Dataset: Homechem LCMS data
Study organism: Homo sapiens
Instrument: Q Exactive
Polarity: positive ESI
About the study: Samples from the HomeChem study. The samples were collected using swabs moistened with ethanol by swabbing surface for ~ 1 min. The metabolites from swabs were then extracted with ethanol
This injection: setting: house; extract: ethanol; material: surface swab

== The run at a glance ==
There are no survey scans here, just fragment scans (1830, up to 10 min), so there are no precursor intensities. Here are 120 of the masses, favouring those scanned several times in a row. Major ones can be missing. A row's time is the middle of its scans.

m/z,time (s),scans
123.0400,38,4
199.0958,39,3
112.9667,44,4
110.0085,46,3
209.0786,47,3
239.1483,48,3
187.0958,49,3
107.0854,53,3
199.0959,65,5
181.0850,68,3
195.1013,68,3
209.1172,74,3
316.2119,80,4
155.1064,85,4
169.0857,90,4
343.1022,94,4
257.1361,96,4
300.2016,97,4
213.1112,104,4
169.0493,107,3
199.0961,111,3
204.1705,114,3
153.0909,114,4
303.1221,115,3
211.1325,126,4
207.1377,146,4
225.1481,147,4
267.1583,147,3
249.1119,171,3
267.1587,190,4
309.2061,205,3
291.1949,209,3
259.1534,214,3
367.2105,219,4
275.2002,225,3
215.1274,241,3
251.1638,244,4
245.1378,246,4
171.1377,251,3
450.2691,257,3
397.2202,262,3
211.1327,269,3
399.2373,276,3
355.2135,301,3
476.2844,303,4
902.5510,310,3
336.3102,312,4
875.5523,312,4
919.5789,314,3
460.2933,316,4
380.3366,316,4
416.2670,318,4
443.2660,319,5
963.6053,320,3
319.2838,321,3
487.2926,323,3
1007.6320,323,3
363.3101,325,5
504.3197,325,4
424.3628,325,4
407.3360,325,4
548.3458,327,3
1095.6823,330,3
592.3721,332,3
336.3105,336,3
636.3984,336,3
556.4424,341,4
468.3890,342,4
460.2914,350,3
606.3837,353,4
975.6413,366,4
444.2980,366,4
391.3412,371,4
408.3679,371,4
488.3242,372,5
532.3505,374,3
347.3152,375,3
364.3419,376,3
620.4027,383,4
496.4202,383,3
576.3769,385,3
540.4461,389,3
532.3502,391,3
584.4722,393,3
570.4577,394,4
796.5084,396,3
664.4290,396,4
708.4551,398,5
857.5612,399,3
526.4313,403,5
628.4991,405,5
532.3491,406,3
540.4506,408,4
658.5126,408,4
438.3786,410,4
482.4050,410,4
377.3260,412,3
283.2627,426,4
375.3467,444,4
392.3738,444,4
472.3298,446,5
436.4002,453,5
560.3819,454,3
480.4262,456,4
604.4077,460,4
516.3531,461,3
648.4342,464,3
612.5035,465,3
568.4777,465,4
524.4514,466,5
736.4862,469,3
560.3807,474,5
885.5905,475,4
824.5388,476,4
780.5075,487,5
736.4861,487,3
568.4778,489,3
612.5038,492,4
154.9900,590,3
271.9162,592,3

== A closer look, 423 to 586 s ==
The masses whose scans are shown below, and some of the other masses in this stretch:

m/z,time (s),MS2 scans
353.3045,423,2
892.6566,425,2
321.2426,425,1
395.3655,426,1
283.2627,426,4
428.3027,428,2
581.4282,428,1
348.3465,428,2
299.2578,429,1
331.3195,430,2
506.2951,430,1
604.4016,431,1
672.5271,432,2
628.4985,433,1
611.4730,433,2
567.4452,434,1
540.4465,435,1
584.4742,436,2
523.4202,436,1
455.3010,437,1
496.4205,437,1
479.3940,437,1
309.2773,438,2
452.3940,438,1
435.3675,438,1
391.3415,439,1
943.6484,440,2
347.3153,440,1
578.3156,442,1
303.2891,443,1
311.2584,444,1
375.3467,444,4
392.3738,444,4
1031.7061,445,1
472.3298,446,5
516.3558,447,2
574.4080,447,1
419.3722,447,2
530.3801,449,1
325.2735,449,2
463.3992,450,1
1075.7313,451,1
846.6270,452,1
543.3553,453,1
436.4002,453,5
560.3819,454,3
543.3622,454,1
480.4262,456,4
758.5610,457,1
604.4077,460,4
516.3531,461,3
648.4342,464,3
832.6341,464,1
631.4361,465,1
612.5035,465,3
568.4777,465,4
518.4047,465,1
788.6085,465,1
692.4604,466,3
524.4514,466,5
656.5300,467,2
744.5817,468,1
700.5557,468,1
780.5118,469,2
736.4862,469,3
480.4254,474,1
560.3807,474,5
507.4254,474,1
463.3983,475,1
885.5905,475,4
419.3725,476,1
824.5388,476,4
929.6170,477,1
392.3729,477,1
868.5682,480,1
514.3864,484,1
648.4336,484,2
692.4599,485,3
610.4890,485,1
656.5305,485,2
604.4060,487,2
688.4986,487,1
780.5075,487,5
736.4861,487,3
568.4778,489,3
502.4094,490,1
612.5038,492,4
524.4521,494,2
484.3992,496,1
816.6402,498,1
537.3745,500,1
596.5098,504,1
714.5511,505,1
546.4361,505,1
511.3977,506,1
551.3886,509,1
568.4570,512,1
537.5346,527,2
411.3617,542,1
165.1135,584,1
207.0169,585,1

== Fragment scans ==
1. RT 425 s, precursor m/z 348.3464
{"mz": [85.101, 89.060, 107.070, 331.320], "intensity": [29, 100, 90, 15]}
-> C20H46NO3+; most likely C20H42O3 as [M+NH4]+. No structure assigned. Class: Organooxygen compounds.
Peak formulas, by exact mass:
85.101: C6H13+
107.070: C4H11O3+
331.320: C20H43O3+ (loss of NH3)

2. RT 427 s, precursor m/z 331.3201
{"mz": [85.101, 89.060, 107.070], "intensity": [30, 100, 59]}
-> Appears at about the same time as scan 1, and the two masses fit one molecule, C20H42O3, as [M+NH4]+ there and [M+H]+ here. That would make the ion C20H43O3+.
Peak formulas, by exact mass:
85.101: C6H13+
107.070: C4H11O3+

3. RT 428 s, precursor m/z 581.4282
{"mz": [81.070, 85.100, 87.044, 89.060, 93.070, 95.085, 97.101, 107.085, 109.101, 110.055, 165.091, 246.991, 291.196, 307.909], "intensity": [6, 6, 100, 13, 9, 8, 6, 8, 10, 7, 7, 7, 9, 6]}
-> Small ions: 165.091 C10H13O2+, 109.101 C8H13+, 107.085 C8H11+, 97.101 C7H13+, 95.085 C7H11+, 93.070 C7H9+, 89.060 C4H9O2+, 87.044 C4H7O2+, 81.070 C6H9+. Tentative formulas, best first: C29H62N2O7P+, score 0.33. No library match.

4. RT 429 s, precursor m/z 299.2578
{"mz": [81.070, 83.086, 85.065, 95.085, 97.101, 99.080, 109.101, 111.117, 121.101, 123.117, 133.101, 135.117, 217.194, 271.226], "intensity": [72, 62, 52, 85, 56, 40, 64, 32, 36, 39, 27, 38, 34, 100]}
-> C18H35O3+; most likely C18H34O3 as [M+H]+. No structure assigned.
Peak formulas, by exact mass:
81.070: C6H9+
83.086: C6H11+
85.065: C5H9O+
95.085: C7H11+
97.101: C7H13+
99.080: C6H11O+
109.101: C8H13+ (loss of C10H22O3)
111.117: C8H15+ (loss of C10H20O3)
121.101: C9H13+
123.117: C9H15+ (loss of C9H20O3)
133.101: C10H13+
135.117: C10H15+
217.194: C16H25+
271.226: C16H31O3+ (loss of C2H4)

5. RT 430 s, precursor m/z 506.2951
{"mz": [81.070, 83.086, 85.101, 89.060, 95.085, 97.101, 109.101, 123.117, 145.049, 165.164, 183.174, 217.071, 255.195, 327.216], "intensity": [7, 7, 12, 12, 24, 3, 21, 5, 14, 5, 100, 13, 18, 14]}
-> C24H44NO10+; most likely C24H40O10 as [M+NH4]+. No structure assigned.
Peak formulas, by exact mass:
81.070: C6H9+
83.086: C6H11+
85.101: C6H13+
89.060: C4H9O2+
95.085: C7H11+
109.101: C8H13+
123.117: C9H15+
145.049: C6H9O4+
165.164: C12H21+
183.174: C12H23O+
217.071: C9H13O6+
255.195: C15H27O3+
327.216: C18H31O5+ (loss of C6H13NO5)
Chance of each structure for C24H40O10 [M+NH4]+:
CCCCCCCCCCCC(=O)OC(C)C(=O)OC(C)C(=O)OC(C)C(=O)OC(C)C(=O)O (in silico) 0.16
none of these 0.84

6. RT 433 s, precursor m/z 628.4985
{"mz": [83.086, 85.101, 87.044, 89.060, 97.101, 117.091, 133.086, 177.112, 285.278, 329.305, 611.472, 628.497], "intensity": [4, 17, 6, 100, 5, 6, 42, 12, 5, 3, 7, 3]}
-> Tentatively CCCCCCCCCCCCCCOCCOCCOCCOCCOCCOCCOCCOCCOCCO or a related isomer (C32H66O10, [M+NH4]+).
Peak formulas, by exact mass:
85.101: C6H13+
87.044: C4H7O2+
89.060: C4H9O2+
97.101: C7H13+
117.091: C6H13O2+
133.086: C6H13O3+
177.112: C8H17O4+
285.278: C18H37O2+
611.472: C32H67O10+ (loss of NH3)
628.497: C32H70NO10+ (precursor)

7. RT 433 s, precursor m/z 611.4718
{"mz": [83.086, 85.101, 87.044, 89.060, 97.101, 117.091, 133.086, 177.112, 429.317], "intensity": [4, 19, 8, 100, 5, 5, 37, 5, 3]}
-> Appears at about the same time as scan 6, and together they fit one molecule, C32H66O10, as [M+NH4]+ there and [M+H]+ here. That would make the ion C32H67O10+.
Peak formulas, by exact mass:
83.086: C6H11+
85.101: C6H13+
87.044: C4H7O2+
89.060: C4H9O2+
97.101: C7H13+
117.091: C6H13O2+
133.086: C6H13O3+
177.112: C8H17O4+

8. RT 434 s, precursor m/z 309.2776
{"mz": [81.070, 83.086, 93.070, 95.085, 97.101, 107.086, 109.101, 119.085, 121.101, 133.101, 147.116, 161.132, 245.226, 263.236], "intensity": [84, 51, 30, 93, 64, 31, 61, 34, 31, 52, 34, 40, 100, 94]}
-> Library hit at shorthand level: FA 18:2 ethyl ester | C20H36O2 | [M+H]+.
Peak formulas, by exact mass:
81.070: C6H9+
83.086: C6H11+
93.070: C7H9+
95.085: C7H11+
97.101: C7H13+
107.086: C8H11+
109.101: C8H13+
119.085: C9H11+
121.101: C9H13+ (loss of C11H24O2)
133.101: C10H13+
147.116: C11H15+
161.132: C12H17+
245.226: C18H29+
263.236: C18H31O+ (loss of C2H6O)

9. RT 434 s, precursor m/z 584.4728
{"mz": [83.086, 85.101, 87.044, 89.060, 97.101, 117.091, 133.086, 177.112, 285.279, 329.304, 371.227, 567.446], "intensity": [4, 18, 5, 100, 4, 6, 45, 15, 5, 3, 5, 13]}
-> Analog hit: Polidocanol | CCCCCCCCCCCCOCCOCCOCCOCCOCCOCCOCCOCCOCCO | [M+NH4]+ | delta -15.9949 | -O. Ion C30H66NO9+, neutral C30H62O9. Reads as one oxygen fewer (a deoxy form). The scaffold is a hypothesis.
Peak formulas, by exact mass:
83.086: C6H11+
85.101: C6H13+
87.044: C4H7O2+
89.060: C4H9O2+
97.101: C7H13+
117.091: C6H13O2+
133.086: C6H13O3+
177.112: C8H17O4+
285.279: C18H37O2+
371.227: C16H35O9+
567.446: C30H63O9+ (loss of NH3)

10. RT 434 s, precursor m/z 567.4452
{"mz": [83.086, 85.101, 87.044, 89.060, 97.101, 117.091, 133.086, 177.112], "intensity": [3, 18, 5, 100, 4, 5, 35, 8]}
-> The ion is C30H63O9+.
Peak formulas, by exact mass:
85.101: C6H13+
87.044: C4H7O2+
89.060: C4H9O2+
97.101: C7H13+
117.091: C6H13O2+
133.086: C6H13O3+
177.112: C8H17O4+

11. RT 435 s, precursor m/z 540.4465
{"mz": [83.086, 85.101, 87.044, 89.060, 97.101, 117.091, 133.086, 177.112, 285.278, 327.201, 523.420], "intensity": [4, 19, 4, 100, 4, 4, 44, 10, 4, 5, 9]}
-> Tentatively CCCCCCCCCCCCCCOCCOCCOCCOCCOCCOCCOCCO or a related isomer (C28H58O8, [M+NH4]+).
Peak formulas, by exact mass:
83.086: C6H11+
85.101: C6H13+
87.044: C4H7O2+
97.101: C7H13+
117.091: C6H13O2+
285.278: C18H37O2+
327.201: C14H31O8+
523.420: C28H59O8+ (loss of NH3)

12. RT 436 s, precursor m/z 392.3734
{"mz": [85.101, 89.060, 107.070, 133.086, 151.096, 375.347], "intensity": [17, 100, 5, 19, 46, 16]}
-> Likely 2-[2-(2-hexadecoxyethoxy)ethoxy]ethanol, CCCCCCCCCCCCCCCCOCCOCCOCCO or a close isomer (C22H46O4, [M+NH4]+).
Peak formulas, by exact mass:
85.101: C6H13+
107.070: C4H11O3+
151.096: C6H15O4+
375.347: C22H47O4+ (loss of NH3)

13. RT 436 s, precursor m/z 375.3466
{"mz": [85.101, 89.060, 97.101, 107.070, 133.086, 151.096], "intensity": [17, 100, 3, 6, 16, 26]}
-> Elutes with scan 12, and the two masses fit one molecule, C22H46O4, as [M+NH4]+ there and [M+H]+ here. That would make the ion C22H47O4+.
Peak formulas, by exact mass:
85.101: C6H13+
107.070: C4H11O3+
151.096: C6H15O4+

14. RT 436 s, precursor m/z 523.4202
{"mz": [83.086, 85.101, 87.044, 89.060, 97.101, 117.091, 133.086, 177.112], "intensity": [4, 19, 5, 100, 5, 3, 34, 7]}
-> Elutes with scan 11, and the two masses fit one molecule, C28H58O8, as [M+NH4]+ there and [M+H]+ here. That would make the ion C28H59O8+.
Peak formulas, by exact mass:
83.086: C6H11+
85.101: C6H13+
87.044: C4H7O2+
97.101: C7H13+

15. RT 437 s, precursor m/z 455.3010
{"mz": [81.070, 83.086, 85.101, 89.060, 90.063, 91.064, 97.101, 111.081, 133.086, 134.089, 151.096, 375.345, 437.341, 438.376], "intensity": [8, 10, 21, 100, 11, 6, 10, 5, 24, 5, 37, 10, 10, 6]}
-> Small ions: 151.096 C6H15O4+, 133.086 C6H13O3+, 111.081 C7H11O+, 97.101 C7H13+, 89.060 C4H9O2+, 85.101 C6H13+, 83.086 C6H11+, 81.070 C6H9+. Tentative formulas, best first: C25H43O7+, score 0.18. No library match.

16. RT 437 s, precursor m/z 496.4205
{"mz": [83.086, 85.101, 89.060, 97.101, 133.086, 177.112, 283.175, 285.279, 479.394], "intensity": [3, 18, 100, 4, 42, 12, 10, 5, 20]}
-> Tentatively 3,6,9,12,15,18-Hexaoxadotriacontan-1-ol, CCCCCCCCCCCCCCOCCOCCOCCOCCOCCOCCO or a related isomer (C26H54O7, [M+NH4]+).
Peak formulas, by exact mass:
85.101: C6H13+
283.175: C12H27O7+
479.394: C26H55O7+ (loss of NH3)

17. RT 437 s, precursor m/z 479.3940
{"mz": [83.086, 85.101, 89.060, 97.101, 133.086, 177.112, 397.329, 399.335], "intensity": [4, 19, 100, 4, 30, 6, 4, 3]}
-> Appears at about the same time as scan 16, and the two masses fit one molecule, C26H54O7, as [M+NH4]+ there and [M+H]+ here. That would make the ion C26H55O7+.
Peak formulas, by exact mass:
85.101: C6H13+
97.101: C7H13+

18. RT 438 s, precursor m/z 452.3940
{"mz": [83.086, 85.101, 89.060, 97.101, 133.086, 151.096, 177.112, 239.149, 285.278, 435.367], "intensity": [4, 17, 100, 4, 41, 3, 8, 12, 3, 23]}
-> Tentatively CCCCCCCCCCCCCCOCCOCCOCCOCCOCCO or a related isomer (C24H50O6, [M+NH4]+).
Peak formulas, by exact mass:
85.101: C6H13+
97.101: C7H13+
239.149: C10H23O6+
435.367: C24H51O6+ (loss of NH3)

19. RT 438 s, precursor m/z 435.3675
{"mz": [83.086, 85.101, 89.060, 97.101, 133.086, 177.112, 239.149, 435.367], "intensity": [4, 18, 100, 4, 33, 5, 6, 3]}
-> Comes out with scan 18, and together they fit one molecule, C24H50O6, as [M+NH4]+ there and [M+H]+ here. So this ion is probably C24H51O6+.
Peak formulas, by exact mass:
85.101: C6H13+
239.149: C10H23O6+ (loss of C14H28)
435.367: C24H51O6+ (precursor)

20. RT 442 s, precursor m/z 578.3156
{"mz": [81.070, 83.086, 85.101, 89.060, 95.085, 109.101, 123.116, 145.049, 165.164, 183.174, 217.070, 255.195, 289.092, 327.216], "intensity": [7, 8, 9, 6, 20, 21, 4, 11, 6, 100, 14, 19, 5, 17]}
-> C27H48NO12+; most likely C27H44O12 as [M+NH4]+. No structure assigned. Class: Carboxylic acids and derivatives.
Peak formulas, by exact mass:
81.070: C6H9+
83.086: C6H11+
85.101: C6H13+
89.060: C4H9O2+
95.085: C7H11+
109.101: C8H13+
123.116: C9H15+
145.049: C6H9O4+
165.164: C12H21+
183.174: C12H23O+
217.070: C9H13O6+
255.195: C15H27O3+
289.092: C12H17O8+
327.216: C18H31O5+
Chance of each structure for C27H44O12 [M+NH4]+:
CCCCCCCCCCCC(=O)OC(C)C(=O)OC(C)C(=O)OC(C)C(=O)OC(C)C(=O)OC(C)C(=O)O (in silico) 0.10
none of these 0.90

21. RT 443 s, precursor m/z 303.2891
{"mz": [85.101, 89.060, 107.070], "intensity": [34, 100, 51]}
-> C18H39O3+; most likely C18H38O3 as [M+H]+. No structure assigned.
Peak formulas, by exact mass:
85.101: C6H13+
107.070: C4H11O3+ (loss of C14H28)
Chance of each structure for C18H38O3 [M+H]+:
2-(2-tetradecoxyethoxy)ethanol, CCCCCCCCCCCCCCOCCOCCO 0.35
none of these 0.65

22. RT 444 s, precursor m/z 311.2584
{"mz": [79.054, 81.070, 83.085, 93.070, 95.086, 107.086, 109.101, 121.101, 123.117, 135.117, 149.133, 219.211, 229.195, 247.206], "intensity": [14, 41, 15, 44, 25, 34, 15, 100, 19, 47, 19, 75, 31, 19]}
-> The ion is C19H35O3+.
Peak formulas, by exact mass:
79.054: C6H7+
81.070: C6H9+
83.085: C6H11+
93.070: C7H9+
95.086: C7H11+
107.086: C8H11+
109.101: C8H13+
121.101: C9H13+ (loss of C10H22O3)
123.117: C9H15+ (loss of C10H20O3)
135.117: C10H15+ (loss of C9H20O3)
149.133: C11H17+ (loss of C8H18O3)
219.211: C16H27+ (loss of C3H8O3)
229.195: C17H25+
247.206: C17H27O+

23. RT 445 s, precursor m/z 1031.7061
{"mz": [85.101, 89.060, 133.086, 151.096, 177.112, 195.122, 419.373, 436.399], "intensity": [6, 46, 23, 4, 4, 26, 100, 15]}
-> Small ions: 133.086 C6H13O3+, 89.060 C4H9O2+, 85.101 C6H13+. No formula scored well. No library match.

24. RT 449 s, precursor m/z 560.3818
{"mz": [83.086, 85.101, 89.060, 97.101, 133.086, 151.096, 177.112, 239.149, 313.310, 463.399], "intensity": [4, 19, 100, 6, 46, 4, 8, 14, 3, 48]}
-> Tentatively CCCCCCCCCCCCCCCCOCCOCCOCCOCCOCCOS(=O)(=O)O or a related isomer (C26H54O9S, [M+NH4]+). Class: Organic sulfuric acids and derivatives.
Peak formulas, by exact mass:
85.101: C6H13+
89.060: C4H9O2+
97.101: C7H13+
133.086: C6H13O3+
177.112: C8H17O4+
239.149: C10H23O6+
463.399: C26H55O6+ (loss of H3NO3S)

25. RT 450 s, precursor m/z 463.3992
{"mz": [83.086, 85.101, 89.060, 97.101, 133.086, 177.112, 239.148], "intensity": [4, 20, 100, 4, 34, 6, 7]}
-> The ion is C26H55O6+.
Peak formulas, by exact mass:
85.101: C6H13+
97.101: C7H13+
239.148: C10H23O6+

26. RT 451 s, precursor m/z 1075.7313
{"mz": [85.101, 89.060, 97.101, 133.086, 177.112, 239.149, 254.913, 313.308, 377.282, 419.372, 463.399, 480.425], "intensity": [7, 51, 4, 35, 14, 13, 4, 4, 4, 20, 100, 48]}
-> Small ions: 133.086 C6H13O3+, 89.060 C4H9O2+, 85.101 C6H13+. No formula scored well. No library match.

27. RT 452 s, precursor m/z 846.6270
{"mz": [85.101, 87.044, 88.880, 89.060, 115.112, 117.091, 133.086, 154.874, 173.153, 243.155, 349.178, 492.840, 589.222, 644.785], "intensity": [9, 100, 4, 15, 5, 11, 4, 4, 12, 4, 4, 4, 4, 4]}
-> Small ions: 173.153 C10H21O2+, 117.091 C6H13O2+, 115.112 C7H15O+, 89.060 C4H9O2+, 87.044 C4H7O2+, 85.101 C6H13+. No formula scored well. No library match.

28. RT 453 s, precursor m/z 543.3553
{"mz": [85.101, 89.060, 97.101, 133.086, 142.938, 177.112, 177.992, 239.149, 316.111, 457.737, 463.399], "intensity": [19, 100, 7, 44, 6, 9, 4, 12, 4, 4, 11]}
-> Appears at about the same time as scan 24, and together they fit one molecule, C26H54O9S, as [M+NH4]+ there and [M+H]+ here. So this ion is probably C26H55O9S+.
Peak formulas, by exact mass:
85.101: C6H13+
89.060: C4H9O2+
97.101: C7H13+
133.086: C6H13O3+
177.112: C8H17O4+
239.149: C10H23O6+
463.399: C26H55O6+ (loss of SO3)

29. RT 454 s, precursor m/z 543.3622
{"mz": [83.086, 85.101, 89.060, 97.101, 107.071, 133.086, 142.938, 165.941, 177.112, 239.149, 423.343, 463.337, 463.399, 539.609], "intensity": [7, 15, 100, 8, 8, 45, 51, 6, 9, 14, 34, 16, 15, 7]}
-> Small ions: 133.086 C6H13O3+, 107.071 C4H11O3+, 97.101 C7H13+, 89.060 C4H9O2+, 85.101 C6H13+, 83.086 C6H11+. No formula scored well. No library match.

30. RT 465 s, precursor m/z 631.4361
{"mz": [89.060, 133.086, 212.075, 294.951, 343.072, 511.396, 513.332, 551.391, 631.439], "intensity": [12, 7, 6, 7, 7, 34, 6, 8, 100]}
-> Tentative composition C32H64NaO10+. Another ion of the same compound would help confirm this.
Peak formulas, by exact mass:
89.060: C4H9O2+
133.086: C6H13O3+
511.396: C28H56NaO6+ (loss of C4H8O4)
631.439: C32H64NaO10+ (precursor)

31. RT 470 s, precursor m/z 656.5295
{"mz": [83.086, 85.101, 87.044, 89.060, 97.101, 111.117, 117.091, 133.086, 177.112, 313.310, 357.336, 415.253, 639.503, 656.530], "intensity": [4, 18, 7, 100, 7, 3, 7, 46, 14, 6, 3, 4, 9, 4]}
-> The ion is C34H74NO10+.
Peak formulas, by exact mass:
83.086: C6H11+
85.101: C6H13+
87.044: C4H7O2+
97.101: C7H13+
117.091: C6H13O2+
313.310: C20H41O2+
639.503: C34H71O10+ (loss of NH3)
656.530: C34H74NO10+ (precursor)

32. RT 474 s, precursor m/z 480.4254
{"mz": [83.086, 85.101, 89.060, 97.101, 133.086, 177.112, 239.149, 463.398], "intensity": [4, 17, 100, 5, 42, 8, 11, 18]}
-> Tentatively 2-[2-[2-[2-(2-hexadecoxyethoxy)ethoxy]ethoxy]ethoxy]ethanol, CCCCCCCCCCCCCCCCOCCOCCOCCOCCOCCO or a related isomer (C26H54O6, [M+NH4]+).
Peak formulas, by exact mass:
83.086: C6H11+
85.101: C6H13+
97.101: C7H13+
239.149: C10H23O6+
463.398: C26H55O6+ (loss of NH3)

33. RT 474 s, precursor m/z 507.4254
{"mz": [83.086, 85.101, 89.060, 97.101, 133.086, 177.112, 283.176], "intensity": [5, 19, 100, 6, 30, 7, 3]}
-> C28H59O7+; most likely C28H58O7 as [M+H]+. No structure assigned.
Peak formulas, by exact mass:
83.086: C6H11+
85.101: C6H13+
97.101: C7H13+
Chance of each structure for C28H58O7 [M+H]+:
CCCCCCCCCCCCCCCCOCCOCCOCCOCCOCCOCCO 0.44
none of these 0.56

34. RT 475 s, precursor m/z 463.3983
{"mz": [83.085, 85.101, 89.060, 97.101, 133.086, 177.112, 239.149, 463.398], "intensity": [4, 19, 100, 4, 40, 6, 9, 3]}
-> Appears at about the same time as scan 32, and together they fit one molecule, C26H54O6, as [M+NH4]+ there and [M+H]+ here. That would make the ion C26H55O6+.
Peak formulas, by exact mass:
83.085: C6H11+
85.101: C6H13+
97.101: C7H13+
239.149: C10H23O6+
463.398: C26H55O6+ (precursor)

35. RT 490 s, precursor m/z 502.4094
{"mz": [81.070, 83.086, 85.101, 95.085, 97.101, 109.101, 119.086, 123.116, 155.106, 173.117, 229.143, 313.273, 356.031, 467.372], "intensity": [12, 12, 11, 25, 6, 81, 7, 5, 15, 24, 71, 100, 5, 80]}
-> The ion is C28H56NO6+.
Peak formulas, by exact mass:
81.070: C6H9+
83.086: C6H11+
85.101: C6H13+
95.085: C7H11+
97.101: C7H13+
109.101: C8H13+
119.086: C9H11+
123.116: C9H15+
155.106: C9H15O2+
173.117: C9H17O3+
229.143: C12H21O4+
313.273: C19H37O3+ (loss of C9H19NO3)
467.372: C28H51O5+ (loss of H2O + NH3)

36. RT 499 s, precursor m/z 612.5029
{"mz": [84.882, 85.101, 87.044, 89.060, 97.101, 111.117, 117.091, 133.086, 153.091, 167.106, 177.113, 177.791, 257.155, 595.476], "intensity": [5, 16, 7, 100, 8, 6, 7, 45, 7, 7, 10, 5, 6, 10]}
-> Tentatively CCCCCCCCCCCCCCCCOCCOCCOCCOCCOCCOCCOCCOCCO or a related isomer (C32H66O9, [M+NH4]+).
Peak formulas, by exact mass:
85.101: C6H13+
87.044: C4H7O2+
97.101: C7H13+
111.117: C8H15+
117.091: C6H13O2+
153.091: C9H13O2+
167.106: C10H15O2+
595.476: C32H67O9+ (loss of NH3)

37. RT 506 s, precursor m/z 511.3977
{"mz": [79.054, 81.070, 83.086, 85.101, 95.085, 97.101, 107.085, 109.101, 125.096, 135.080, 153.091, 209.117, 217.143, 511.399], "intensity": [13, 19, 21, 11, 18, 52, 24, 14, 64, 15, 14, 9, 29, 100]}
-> Tentative composition C30H55O6+. Another ion of the same compound would help confirm this.
Peak formulas, by exact mass:
79.054: C6H7+
81.070: C6H9+
83.086: C6H11+
85.101: C6H13+
95.085: C7H11+
97.101: C7H13+
107.085: C8H11+
109.101: C8H13+
125.096: C8H13O+
135.080: C9H11O+
153.091: C9H13O2+
209.117: C12H17O3+
217.143: C11H21O4+
511.399: C30H55O6+ (precursor)

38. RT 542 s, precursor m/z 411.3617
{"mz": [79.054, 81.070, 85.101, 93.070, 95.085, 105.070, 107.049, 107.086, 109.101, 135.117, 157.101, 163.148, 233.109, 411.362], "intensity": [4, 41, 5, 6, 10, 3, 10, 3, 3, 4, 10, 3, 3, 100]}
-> The ion is C29H47O+. Class: Steroids and steroid derivatives.
Peak formulas, by exact mass:
79.054: C6H7+
81.070: C6H9+
85.101: C6H13+
93.070: C7H9+
95.085: C7H11+
105.070: C8H9+
107.049: C7H7O+
107.086: C8H11+
109.101: C8H13+
135.117: C10H15+
157.101: C12H13+
163.148: C12H19+
411.362: C29H47O+ (precursor)

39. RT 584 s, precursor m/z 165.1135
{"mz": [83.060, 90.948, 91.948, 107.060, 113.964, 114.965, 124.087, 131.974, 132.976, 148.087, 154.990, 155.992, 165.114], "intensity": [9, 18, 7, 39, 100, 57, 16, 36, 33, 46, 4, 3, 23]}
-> The ion is C8H13N4+. A better scan would help confirm this. Much of the strong signal is not assigned to this ion.

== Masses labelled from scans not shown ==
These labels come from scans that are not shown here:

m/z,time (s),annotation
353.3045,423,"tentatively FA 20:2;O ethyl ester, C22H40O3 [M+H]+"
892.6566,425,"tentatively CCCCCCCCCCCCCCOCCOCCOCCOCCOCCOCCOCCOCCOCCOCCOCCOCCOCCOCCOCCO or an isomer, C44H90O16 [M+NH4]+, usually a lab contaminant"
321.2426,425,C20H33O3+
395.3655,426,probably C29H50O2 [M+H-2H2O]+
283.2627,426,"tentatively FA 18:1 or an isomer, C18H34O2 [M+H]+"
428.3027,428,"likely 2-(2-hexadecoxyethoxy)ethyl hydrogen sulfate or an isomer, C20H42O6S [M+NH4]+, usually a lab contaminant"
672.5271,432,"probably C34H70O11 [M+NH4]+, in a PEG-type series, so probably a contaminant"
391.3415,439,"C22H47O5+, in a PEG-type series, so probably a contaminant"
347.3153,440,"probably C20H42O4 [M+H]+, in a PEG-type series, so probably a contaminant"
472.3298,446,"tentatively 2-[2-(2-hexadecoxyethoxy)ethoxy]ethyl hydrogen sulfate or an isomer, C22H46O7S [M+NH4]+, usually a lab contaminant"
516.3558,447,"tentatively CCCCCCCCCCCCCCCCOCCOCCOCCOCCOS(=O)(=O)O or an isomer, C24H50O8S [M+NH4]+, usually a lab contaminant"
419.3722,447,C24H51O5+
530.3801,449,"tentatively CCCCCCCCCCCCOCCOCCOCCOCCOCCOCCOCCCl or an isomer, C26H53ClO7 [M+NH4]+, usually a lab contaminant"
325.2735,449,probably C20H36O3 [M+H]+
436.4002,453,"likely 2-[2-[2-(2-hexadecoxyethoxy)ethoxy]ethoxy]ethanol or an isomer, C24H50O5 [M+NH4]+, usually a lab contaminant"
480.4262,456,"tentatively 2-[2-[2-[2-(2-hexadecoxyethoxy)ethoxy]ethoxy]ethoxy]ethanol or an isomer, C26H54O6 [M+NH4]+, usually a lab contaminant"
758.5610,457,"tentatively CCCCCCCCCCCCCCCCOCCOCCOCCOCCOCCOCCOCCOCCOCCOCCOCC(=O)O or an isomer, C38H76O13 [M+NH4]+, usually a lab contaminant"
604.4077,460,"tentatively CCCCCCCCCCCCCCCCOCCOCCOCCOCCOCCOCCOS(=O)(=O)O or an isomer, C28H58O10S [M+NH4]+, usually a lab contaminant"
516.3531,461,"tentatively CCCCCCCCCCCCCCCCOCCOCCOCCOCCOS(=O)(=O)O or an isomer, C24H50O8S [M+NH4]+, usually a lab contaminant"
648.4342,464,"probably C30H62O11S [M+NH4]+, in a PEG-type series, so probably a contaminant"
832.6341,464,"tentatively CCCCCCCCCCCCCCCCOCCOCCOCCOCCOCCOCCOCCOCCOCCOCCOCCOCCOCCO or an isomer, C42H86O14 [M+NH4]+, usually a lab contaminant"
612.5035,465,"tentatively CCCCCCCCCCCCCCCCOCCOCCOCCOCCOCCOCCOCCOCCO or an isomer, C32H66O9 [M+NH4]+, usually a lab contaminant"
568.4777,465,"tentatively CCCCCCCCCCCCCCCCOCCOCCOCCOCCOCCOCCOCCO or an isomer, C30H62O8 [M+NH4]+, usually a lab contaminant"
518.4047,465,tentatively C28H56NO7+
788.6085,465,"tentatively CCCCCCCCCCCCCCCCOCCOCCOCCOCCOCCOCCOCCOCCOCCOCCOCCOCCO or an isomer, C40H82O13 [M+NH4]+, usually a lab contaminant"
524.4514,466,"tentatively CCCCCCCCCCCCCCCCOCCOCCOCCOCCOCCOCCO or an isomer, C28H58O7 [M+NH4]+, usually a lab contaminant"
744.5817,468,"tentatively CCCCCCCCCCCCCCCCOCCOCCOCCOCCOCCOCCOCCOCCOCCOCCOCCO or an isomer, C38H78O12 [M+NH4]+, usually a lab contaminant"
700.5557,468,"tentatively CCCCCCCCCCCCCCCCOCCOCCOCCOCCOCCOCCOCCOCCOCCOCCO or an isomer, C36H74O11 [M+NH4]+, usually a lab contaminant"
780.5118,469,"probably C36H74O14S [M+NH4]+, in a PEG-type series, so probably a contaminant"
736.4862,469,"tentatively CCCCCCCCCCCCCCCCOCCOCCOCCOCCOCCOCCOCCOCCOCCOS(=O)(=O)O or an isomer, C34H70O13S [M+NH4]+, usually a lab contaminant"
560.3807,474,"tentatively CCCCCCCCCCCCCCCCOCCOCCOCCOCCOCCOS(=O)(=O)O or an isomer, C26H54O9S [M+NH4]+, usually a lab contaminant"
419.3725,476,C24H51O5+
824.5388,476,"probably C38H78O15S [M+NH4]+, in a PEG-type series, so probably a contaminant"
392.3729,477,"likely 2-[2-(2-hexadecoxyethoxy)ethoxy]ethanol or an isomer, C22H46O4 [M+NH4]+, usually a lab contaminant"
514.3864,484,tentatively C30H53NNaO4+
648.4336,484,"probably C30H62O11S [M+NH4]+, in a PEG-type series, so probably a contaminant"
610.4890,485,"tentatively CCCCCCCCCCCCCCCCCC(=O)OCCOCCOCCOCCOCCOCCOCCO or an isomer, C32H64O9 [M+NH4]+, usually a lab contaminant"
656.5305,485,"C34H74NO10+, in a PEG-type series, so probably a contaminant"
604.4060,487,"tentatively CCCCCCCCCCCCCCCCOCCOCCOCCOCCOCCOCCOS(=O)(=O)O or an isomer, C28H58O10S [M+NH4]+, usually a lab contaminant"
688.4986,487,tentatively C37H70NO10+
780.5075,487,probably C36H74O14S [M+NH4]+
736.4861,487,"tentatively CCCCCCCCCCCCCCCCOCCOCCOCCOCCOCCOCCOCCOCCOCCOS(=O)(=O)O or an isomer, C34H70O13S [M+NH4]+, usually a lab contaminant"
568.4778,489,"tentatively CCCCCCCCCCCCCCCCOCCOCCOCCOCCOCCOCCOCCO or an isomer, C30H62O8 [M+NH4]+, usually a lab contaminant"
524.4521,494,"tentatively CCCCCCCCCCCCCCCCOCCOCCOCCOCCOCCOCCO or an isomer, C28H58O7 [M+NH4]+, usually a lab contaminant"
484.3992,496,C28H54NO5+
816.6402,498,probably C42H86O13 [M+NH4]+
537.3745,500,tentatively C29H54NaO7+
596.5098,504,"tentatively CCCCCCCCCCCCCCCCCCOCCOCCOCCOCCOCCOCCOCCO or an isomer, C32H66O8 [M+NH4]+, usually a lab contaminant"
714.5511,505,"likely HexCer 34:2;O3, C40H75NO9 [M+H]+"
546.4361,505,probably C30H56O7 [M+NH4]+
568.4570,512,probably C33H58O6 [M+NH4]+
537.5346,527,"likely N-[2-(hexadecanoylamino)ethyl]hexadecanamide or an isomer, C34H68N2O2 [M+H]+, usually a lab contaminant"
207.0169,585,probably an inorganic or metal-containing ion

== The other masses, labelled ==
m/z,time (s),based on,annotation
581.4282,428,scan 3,unassigned
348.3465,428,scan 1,"probably C20H42O3 [M+NH4]+, in a PEG-type series, so probably a contaminant"
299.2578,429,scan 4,probably C18H34O3 [M+H]+
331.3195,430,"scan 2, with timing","probably [M+H]+ of the molecule that gives 348.3465 (C20H42O3), in a PEG-type series, so probably a contaminant"
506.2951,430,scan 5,probably C24H40O10 [M+NH4]+
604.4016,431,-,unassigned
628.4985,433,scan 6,"tentatively CCCCCCCCCCCCCCOCCOCCOCCOCCOCCOCCOCCOCCOCCO or an isomer, C32H66O10 [M+NH4]+, usually a lab contaminant"
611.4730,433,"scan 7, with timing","probably [M+H]+ of the molecule that gives 628.4985 (tentatively CCCCCCCCCCCCCCOCCOCCOCCOCCOCCOCCOCCOCCOCCO or an isomer), usually a lab contaminant"
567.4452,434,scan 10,"C30H63O9+, in a PEG-type series, so probably a contaminant"
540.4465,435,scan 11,"tentatively CCCCCCCCCCCCCCOCCOCCOCCOCCOCCOCCOCCO or an isomer, C28H58O8 [M+NH4]+, usually a lab contaminant"
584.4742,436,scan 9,"probably C30H62O9 [M+NH4]+, in a PEG-type series, so probably a contaminant"
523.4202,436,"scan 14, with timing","probably [M+H]+ of the molecule that gives 540.4465 (tentatively CCCCCCCCCCCCCCOCCOCCOCCOCCOCCOCCOCCO or an isomer), usually a lab contaminant"
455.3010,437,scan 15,unassigned
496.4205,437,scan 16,"tentatively 3,6,9,12,15,18-Hexaoxadotriacontan-1-ol or an isomer, C26H54O7 [M+NH4]+, usually a lab contaminant"
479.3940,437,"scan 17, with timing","probably [M+H]+ of the molecule that gives 496.4205 (tentatively 3,6,9,12,15,18-Hexaoxadotriacontan-1-ol or an isomer), usually a lab contaminant"
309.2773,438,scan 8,"putatively FA 18:2 ethyl ester, C20H36O2 [M+H]+"
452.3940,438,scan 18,"tentatively CCCCCCCCCCCCCCOCCOCCOCCOCCOCCO or an isomer, C24H50O6 [M+NH4]+, usually a lab contaminant"
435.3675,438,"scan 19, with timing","probably [M+H]+ of the molecule that gives 452.3940 (tentatively CCCCCCCCCCCCCCOCCOCCOCCOCCOCCO or an isomer), usually a lab contaminant"
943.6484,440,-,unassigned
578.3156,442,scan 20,probably C27H44O12 [M+NH4]+
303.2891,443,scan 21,"probably C18H38O3 [M+H]+, in a PEG-type series, so probably a contaminant"
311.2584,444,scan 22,C19H35O3+
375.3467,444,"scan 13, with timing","probably [M+H]+ of the molecule that gives 392.3738 (likely 2-[2-(2-hexadecoxyethoxy)ethoxy]ethanol or an isomer), usually a lab contaminant"
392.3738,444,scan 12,"likely 2-[2-(2-hexadecoxyethoxy)ethoxy]ethanol or an isomer, C22H46O4 [M+NH4]+, usually a lab contaminant"
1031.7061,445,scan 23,unassigned
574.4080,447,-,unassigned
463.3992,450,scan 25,C26H55O6+
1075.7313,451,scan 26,unassigned
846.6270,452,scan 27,unassigned
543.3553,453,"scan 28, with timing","probably [M+H]+ of the molecule that gives 560.3819 (tentatively CCCCCCCCCCCCCCCCOCCOCCOCCOCCOCCOS(=O)(=O)O or an isomer), usually a lab contaminant"
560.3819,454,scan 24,"tentatively CCCCCCCCCCCCCCCCOCCOCCOCCOCCOCCOS(=O)(=O)O or an isomer, C26H54O9S [M+NH4]+, usually a lab contaminant"
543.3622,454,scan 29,unassigned
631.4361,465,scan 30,tentatively C32H64NaO10+
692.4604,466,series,"likely an ethoxylated polymer, in a series with steps of C2H4O"
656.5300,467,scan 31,"C34H74NO10+, in a PEG-type series, so probably a contaminant"
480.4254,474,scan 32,"tentatively 2-[2-[2-[2-(2-hexadecoxyethoxy)ethoxy]ethoxy]ethoxy]ethanol or an isomer, C26H54O6 [M+NH4]+, usually a lab contaminant"
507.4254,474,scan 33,probably C28H58O7 [M+H]+
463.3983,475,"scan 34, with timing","probably [M+H]+ of the molecule that gives 480.4254 (C26H54O6), usually a lab contaminant"
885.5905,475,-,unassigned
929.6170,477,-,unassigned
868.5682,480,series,"likely an ethoxylated polymer, in a series with steps of C2H4O"
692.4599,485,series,"likely an ethoxylated polymer, in a series with steps of C2H4O"
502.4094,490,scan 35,C28H56NO6+
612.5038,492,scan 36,"tentatively CCCCCCCCCCCCCCCCOCCOCCOCCOCCOCCOCCOCCOCCO or an isomer, C32H66O9 [M+NH4]+, usually a lab contaminant"
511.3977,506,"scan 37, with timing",probably [M+H-H2O]+ of the molecule that gives 546.4361 (C30H56O7)
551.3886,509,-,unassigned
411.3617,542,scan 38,C29H47O+
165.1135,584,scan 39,probably C8H13N4+ (the spectrum may be mixed)

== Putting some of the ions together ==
- At 428 s, 2 masses probably come from one molecule, C20H42O3, in a PEG-type series, so probably a contaminant: 348.3465 [M+NH4]+ and 331.3195 [M+H]+.
- At 433 s, 2 masses probably come from one molecule, tentatively CCCCCCCCCCCCCCOCCOCCOCCOCCOCCOCCOCCOCCOCCO or an isomer (C32H66O10), usually a lab contaminant: 628.4985 [M+NH4]+ and 611.4730 [M+H]+.
- At 435 s, 2 masses probably come from one molecule, tentatively CCCCCCCCCCCCCCOCCOCCOCCOCCOCCOCCOCCO or an isomer (C28H58O8), usually a lab contaminant: 540.4465 [M+NH4]+ and 523.4202 [M+H]+.
- At 437 s, 2 masses probably come from one molecule, tentatively 3,6,9,12,15,18-Hexaoxadotriacontan-1-ol or an isomer (C26H54O7), usually a lab contaminant: 496.4205 [M+NH4]+ and 479.3940 [M+H]+.
- At 438 s, 2 masses probably come from one molecule, tentatively CCCCCCCCCCCCCCOCCOCCOCCOCCOCCO or an isomer (C24H50O6), usually a lab contaminant: 452.3940 [M+NH4]+ and 435.3675 [M+H]+.
- At 444 s, 2 masses probably come from one molecule, likely 2-[2-(2-hexadecoxyethoxy)ethoxy]ethanol or an isomer (C22H46O4), usually a lab contaminant: 392.3738 [M+NH4]+ and 375.3467 [M+H]+.
- At 454 s, 2 masses probably come from one molecule, tentatively CCCCCCCCCCCCCCCCOCCOCCOCCOCCOCCOS(=O)(=O)O or an isomer (C26H54O9S), usually a lab contaminant: 560.3819 [M+NH4]+ and 543.3553 [M+H]+.
- At 474 s, 2 masses probably come from one molecule, tentatively 2-[2-[2-[2-(2-hexadecoxyethoxy)ethoxy]ethoxy]ethoxy]ethanol or an isomer (C26H54O6), usually a lab contaminant: 480.4254 [M+NH4]+ and 463.3983 [M+H]+.
- At 505 s, 2 masses probably come from one molecule, C30H56O7: 546.4361 [M+NH4]+ and 511.3977 [M+H-H2O]+.